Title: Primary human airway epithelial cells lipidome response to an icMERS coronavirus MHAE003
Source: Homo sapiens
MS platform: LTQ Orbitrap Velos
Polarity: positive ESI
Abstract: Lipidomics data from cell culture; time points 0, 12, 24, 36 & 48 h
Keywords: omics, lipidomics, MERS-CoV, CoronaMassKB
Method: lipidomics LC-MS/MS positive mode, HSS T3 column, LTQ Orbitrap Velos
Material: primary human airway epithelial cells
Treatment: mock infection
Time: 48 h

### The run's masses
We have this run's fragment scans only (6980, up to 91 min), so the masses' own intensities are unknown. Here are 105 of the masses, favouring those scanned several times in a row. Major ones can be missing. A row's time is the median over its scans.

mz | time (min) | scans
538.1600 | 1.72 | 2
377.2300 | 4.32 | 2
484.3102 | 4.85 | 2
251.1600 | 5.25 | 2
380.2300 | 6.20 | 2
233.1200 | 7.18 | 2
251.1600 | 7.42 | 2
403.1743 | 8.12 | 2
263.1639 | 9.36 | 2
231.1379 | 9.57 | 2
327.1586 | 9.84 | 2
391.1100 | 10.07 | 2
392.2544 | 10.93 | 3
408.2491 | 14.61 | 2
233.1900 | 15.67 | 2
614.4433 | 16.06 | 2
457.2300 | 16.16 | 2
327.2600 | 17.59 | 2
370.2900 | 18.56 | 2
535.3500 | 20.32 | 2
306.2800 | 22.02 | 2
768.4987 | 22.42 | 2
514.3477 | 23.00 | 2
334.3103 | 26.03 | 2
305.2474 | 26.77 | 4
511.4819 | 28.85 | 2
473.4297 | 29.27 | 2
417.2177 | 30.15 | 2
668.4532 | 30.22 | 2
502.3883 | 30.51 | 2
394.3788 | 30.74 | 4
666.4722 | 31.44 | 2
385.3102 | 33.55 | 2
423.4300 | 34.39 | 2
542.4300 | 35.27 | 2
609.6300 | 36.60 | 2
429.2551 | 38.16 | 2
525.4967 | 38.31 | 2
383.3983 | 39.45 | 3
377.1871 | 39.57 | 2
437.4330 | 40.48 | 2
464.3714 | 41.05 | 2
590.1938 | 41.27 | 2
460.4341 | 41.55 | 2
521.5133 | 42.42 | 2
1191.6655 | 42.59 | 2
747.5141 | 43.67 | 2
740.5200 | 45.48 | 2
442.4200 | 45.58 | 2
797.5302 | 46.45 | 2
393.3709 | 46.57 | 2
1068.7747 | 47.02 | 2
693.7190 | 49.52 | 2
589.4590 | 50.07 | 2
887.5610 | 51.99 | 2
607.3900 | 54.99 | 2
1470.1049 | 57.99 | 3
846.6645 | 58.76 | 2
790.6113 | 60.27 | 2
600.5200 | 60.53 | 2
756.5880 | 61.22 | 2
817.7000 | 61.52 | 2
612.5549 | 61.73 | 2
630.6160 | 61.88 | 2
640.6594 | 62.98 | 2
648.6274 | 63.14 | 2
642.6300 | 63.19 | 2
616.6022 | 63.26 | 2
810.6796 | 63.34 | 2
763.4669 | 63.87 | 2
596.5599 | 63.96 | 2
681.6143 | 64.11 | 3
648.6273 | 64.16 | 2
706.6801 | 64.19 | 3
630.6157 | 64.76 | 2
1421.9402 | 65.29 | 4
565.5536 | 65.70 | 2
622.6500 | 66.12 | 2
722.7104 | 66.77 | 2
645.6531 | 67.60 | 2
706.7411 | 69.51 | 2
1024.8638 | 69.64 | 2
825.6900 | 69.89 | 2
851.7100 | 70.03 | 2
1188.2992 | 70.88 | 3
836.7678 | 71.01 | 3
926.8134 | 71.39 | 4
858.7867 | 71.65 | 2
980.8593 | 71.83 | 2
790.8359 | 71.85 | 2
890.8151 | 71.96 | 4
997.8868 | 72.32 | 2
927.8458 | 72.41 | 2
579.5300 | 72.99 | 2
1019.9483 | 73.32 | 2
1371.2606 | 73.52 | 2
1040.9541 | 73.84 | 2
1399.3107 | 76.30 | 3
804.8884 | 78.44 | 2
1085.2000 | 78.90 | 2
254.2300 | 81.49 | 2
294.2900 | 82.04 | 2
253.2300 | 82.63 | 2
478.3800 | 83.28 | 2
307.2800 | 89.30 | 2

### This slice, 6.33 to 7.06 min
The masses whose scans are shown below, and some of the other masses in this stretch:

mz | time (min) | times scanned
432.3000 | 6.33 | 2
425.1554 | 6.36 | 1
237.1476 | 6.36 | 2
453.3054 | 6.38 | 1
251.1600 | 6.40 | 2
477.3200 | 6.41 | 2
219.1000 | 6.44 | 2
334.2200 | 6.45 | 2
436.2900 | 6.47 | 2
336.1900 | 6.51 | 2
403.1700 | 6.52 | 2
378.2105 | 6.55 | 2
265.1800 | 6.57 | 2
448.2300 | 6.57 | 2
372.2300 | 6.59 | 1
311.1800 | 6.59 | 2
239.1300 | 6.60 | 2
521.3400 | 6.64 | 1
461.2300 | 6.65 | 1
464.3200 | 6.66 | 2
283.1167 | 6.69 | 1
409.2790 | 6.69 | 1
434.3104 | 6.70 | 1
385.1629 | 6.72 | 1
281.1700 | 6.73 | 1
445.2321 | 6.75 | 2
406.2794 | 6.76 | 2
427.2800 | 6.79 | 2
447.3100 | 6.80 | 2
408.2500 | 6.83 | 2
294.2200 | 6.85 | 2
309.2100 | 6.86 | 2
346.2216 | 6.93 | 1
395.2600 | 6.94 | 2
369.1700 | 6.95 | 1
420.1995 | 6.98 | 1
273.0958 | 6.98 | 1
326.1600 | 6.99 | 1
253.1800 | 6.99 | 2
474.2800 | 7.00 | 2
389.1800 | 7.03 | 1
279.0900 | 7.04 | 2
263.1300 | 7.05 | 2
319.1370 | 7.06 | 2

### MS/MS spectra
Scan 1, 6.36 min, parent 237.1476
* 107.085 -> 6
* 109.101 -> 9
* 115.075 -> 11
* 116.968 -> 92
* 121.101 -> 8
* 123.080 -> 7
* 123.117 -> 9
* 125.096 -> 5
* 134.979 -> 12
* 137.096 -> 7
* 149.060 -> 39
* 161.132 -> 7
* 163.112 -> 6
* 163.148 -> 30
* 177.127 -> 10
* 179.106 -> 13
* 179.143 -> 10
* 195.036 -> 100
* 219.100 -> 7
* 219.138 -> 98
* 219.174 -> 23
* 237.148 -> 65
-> C14H21O3+; most likely C14H20O3 as [M+H]+. No structure assigned.

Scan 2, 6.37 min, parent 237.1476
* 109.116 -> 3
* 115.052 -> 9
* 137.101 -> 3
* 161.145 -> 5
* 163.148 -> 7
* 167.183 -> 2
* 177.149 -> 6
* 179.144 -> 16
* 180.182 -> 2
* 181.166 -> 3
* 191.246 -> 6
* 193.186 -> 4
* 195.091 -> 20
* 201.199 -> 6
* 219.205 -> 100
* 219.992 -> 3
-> Ion formula probably C14H21O3+. This scan alone may not settle the call. Much of the strong signal is not assigned to this ion.

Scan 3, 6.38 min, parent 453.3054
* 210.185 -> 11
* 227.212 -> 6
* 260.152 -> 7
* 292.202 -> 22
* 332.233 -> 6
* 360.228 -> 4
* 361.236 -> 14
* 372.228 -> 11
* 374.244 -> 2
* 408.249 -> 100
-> Precursor loses C2H7N to 408.249. Formula candidates: C23H41N4O5+, score 0.11. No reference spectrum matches.

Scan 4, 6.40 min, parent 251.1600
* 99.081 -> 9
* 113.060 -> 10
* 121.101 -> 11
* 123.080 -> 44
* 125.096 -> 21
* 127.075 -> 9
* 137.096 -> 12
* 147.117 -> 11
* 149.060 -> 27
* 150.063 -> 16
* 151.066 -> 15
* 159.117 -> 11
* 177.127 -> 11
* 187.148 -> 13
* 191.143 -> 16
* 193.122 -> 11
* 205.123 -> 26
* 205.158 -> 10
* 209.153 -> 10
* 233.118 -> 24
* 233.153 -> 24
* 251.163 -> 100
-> No formula scored well. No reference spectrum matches.

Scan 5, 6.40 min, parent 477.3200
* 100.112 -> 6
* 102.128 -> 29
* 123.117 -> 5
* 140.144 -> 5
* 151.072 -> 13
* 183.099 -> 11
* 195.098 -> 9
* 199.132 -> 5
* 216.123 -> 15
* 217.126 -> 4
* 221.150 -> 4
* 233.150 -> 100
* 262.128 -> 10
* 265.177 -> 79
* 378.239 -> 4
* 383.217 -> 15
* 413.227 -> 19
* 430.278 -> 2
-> By mass alone: 102.128 C6H16N+, 100.112 C6H14N+. No formula scored well. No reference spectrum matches.

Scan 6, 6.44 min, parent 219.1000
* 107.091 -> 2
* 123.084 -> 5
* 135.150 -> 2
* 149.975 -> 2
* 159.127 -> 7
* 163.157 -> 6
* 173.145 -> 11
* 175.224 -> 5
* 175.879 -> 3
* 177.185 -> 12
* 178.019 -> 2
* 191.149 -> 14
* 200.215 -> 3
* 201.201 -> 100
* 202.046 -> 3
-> Ion formula C13H15O3+; adduct and structure open. This scan alone may not settle the call. Much of the strong signal is not assigned to this ion.

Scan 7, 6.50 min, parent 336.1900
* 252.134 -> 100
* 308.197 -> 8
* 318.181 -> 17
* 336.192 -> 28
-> Ion C17H26N3O4+; neutral C17H25N3O4, RDBE 7; structure open.
Peak formulas, by exact mass: 252.134 C12H18N3O3+ | 308.197 C16H26N3O3+ | 318.181 C17H24N3O3+ | 336.192 precursor

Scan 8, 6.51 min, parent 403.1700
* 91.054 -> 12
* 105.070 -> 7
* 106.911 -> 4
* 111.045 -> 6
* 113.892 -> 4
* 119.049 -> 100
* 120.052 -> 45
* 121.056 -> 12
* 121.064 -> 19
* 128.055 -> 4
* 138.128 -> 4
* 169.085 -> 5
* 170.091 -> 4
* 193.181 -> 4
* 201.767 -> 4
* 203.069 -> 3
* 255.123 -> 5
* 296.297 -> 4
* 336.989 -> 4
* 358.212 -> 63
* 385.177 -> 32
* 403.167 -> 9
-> By mass alone: 111.045 C6H7O2+, 105.070 C8H9+, 91.054 C7H7+. No formula scored well. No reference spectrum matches.

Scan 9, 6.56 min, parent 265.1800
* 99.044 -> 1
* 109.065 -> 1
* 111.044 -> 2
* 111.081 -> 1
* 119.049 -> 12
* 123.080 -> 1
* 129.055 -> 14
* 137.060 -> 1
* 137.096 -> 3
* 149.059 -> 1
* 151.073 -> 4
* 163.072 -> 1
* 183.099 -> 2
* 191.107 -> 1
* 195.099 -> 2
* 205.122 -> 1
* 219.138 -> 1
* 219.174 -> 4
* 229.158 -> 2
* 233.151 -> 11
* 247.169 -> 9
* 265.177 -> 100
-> Precursor loses H2O to 247.169, CH2O2 to 219.174. No formula scored well. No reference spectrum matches.

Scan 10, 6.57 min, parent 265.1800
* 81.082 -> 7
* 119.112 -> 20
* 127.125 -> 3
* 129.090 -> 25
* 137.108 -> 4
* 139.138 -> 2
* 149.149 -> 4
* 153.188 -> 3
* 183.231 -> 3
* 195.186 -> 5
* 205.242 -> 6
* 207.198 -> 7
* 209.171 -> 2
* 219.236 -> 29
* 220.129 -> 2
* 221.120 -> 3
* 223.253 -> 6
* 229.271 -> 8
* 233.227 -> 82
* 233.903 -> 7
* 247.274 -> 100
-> Ion formula C16H25O3+; adduct and structure open. This scan alone may not settle the call. Much of the strong signal is not assigned to this ion.

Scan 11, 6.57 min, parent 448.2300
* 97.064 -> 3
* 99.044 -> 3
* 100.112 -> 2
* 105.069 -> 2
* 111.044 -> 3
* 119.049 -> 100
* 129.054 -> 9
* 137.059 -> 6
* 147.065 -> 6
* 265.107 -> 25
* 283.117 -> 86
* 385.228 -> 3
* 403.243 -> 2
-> Formula candidates: C24H34NO7+, score 0.30; C22H35NNaO7+, score 0.18. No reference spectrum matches.

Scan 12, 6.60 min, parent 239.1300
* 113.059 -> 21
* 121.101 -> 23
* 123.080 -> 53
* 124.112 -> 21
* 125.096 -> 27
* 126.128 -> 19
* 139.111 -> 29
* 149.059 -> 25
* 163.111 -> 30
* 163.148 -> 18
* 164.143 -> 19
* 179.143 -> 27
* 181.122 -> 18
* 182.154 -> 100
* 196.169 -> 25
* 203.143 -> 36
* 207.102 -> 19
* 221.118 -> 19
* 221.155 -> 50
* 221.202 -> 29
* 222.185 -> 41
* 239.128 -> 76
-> By mass alone: 163.148 C12H19+, 126.128 C8H16N+, 124.112 C8H14N+, 121.101 C9H13+. No formula scored well. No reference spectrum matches.

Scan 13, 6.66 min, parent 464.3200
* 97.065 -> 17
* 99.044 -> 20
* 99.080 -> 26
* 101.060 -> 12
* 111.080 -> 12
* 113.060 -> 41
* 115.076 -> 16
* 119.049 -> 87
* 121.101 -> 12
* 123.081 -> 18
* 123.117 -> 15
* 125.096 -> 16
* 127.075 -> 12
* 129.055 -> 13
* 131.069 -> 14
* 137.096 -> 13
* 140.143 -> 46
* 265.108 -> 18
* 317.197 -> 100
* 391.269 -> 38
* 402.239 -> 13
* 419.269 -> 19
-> By mass alone: 140.143 C9H18N+, 123.117 C9H15+, 121.101 C9H13+. Formula candidates: C23H46NO8+, score 0.39. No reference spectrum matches.

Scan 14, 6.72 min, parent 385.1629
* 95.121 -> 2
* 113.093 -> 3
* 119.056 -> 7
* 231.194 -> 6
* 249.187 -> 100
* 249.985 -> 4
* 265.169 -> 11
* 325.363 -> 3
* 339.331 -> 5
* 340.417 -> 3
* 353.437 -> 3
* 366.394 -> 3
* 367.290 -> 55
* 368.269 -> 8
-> Ion formula C22H25O6+; adduct and structure open. This scan alone may not settle the call.

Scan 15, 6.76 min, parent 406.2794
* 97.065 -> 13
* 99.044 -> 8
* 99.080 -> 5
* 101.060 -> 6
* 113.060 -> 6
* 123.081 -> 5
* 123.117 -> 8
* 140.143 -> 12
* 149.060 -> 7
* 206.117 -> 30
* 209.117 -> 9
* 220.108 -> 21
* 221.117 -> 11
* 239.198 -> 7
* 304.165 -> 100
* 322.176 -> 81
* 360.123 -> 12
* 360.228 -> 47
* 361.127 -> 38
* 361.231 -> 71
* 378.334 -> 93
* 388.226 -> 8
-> By mass alone: 140.143 C9H18N+, 123.117 C9H15+. No formula scored well. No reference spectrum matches.

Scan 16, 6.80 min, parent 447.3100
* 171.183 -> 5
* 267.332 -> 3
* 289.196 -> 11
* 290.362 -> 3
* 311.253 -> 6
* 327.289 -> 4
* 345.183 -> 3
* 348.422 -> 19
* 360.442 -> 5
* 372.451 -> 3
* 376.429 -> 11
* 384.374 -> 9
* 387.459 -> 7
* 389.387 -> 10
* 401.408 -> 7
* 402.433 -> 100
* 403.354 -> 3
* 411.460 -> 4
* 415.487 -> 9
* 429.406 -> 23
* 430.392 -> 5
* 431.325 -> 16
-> Ion formula probably C28H39N4O+. Much of the strong signal is not assigned to this ion.

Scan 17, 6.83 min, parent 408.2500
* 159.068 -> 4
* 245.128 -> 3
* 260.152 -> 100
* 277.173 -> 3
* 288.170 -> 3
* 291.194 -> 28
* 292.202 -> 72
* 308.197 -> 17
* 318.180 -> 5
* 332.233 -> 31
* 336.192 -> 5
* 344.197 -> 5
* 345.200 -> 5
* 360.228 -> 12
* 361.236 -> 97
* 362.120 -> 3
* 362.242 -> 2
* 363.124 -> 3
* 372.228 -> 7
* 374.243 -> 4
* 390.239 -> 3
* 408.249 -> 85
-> Formula candidates: C19H39NO6P+, score 0.69; C21H34N3O5+, score 0.13. The first would be C19H38NO6P as [M+H]+. Assuming C19H39NO6P+: peaks explained: 372.228 C19H35NO4P+, 360.228 C18H35NO4P+, 344.197 C17H31NO4P+, 336.192 C15H31NO5P+, 332.233 C17H35NO3P+, 318.180 C15H29NO4P+, 308.197 C14H31NO4P+, 292.202 C14H31NO3P+, 291.194 C18H27O3+. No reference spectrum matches.

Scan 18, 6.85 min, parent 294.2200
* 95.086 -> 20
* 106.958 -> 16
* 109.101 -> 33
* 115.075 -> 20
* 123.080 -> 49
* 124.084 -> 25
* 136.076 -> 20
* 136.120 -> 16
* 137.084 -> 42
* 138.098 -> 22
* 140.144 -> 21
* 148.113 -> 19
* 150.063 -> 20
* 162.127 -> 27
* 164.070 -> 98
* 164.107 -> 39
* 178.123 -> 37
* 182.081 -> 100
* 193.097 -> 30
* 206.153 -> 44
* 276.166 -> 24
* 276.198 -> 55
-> By mass alone: 148.113 C10H14N+, 140.144 C9H18N+, 109.101 C8H13+, 95.086 C7H11+. No formula scored well. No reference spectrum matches.

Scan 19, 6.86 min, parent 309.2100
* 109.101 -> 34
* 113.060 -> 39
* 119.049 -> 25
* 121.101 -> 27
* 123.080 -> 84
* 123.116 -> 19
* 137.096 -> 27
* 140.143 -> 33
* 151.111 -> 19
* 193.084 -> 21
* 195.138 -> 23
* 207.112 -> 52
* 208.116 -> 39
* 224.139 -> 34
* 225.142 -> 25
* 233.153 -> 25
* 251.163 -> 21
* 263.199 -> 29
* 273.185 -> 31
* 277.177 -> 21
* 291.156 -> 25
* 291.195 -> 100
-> By mass alone: 140.143 C9H18N+, 123.116 C9H15+, 121.101 C9H13+, 109.101 C8H13+. No formula scored well. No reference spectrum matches.

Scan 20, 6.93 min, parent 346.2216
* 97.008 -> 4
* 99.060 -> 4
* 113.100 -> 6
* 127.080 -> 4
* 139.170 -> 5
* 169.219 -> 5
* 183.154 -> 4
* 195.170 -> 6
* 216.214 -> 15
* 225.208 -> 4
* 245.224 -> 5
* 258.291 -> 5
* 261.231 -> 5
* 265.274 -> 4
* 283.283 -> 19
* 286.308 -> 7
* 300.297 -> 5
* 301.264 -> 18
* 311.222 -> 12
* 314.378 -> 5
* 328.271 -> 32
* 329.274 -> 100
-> Ion formula probably C17H32NO6+. This scan alone may not settle the call. Much of the strong signal is not assigned to this ion.

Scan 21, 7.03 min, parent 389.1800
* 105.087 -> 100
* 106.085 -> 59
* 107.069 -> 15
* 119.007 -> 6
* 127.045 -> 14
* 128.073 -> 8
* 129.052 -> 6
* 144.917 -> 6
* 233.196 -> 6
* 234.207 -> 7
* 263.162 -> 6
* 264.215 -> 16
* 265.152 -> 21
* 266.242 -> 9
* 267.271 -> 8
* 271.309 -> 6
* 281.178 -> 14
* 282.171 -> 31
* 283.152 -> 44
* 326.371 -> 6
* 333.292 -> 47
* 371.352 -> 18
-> By mass alone: 107.069 C4H11O3+, 106.085 C4H12NO2+. No formula scored well. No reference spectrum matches.

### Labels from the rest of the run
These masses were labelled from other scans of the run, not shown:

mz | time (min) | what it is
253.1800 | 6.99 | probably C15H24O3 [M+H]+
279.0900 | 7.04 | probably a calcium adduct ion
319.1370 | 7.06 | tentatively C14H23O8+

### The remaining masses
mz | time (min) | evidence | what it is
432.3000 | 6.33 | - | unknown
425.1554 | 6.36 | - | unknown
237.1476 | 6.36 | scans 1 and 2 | probably C14H20O3 [M+H]+
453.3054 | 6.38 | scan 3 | unknown
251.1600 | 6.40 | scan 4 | unknown
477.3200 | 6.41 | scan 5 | unknown
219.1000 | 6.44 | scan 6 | probably C13H15O3+ (the spectrum may be mixed)
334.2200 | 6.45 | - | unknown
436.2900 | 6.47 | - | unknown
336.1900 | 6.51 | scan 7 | C17H26N3O4+
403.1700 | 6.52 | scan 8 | unknown
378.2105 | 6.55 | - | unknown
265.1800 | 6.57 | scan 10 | probably C16H25O3+ (the spectrum may be mixed)
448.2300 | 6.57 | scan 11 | unknown
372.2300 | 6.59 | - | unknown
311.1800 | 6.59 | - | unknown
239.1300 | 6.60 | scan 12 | unknown
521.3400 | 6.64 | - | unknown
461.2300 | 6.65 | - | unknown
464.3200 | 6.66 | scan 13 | unknown
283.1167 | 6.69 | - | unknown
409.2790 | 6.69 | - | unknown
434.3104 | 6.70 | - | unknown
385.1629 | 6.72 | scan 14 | probably C22H25O6+
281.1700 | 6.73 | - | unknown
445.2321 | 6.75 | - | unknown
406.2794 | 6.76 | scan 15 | unknown
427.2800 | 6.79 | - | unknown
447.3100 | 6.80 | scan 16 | tentatively C28H39N4O+ (the spectrum may be mixed)
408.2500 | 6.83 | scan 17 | unknown
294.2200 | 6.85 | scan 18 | unknown
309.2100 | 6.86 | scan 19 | unknown
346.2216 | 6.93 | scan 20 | tentatively C17H32NO6+ (the spectrum may be mixed)
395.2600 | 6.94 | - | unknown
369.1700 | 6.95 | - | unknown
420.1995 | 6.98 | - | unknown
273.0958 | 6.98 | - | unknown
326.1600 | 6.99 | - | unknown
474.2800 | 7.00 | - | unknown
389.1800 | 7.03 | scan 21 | unknown
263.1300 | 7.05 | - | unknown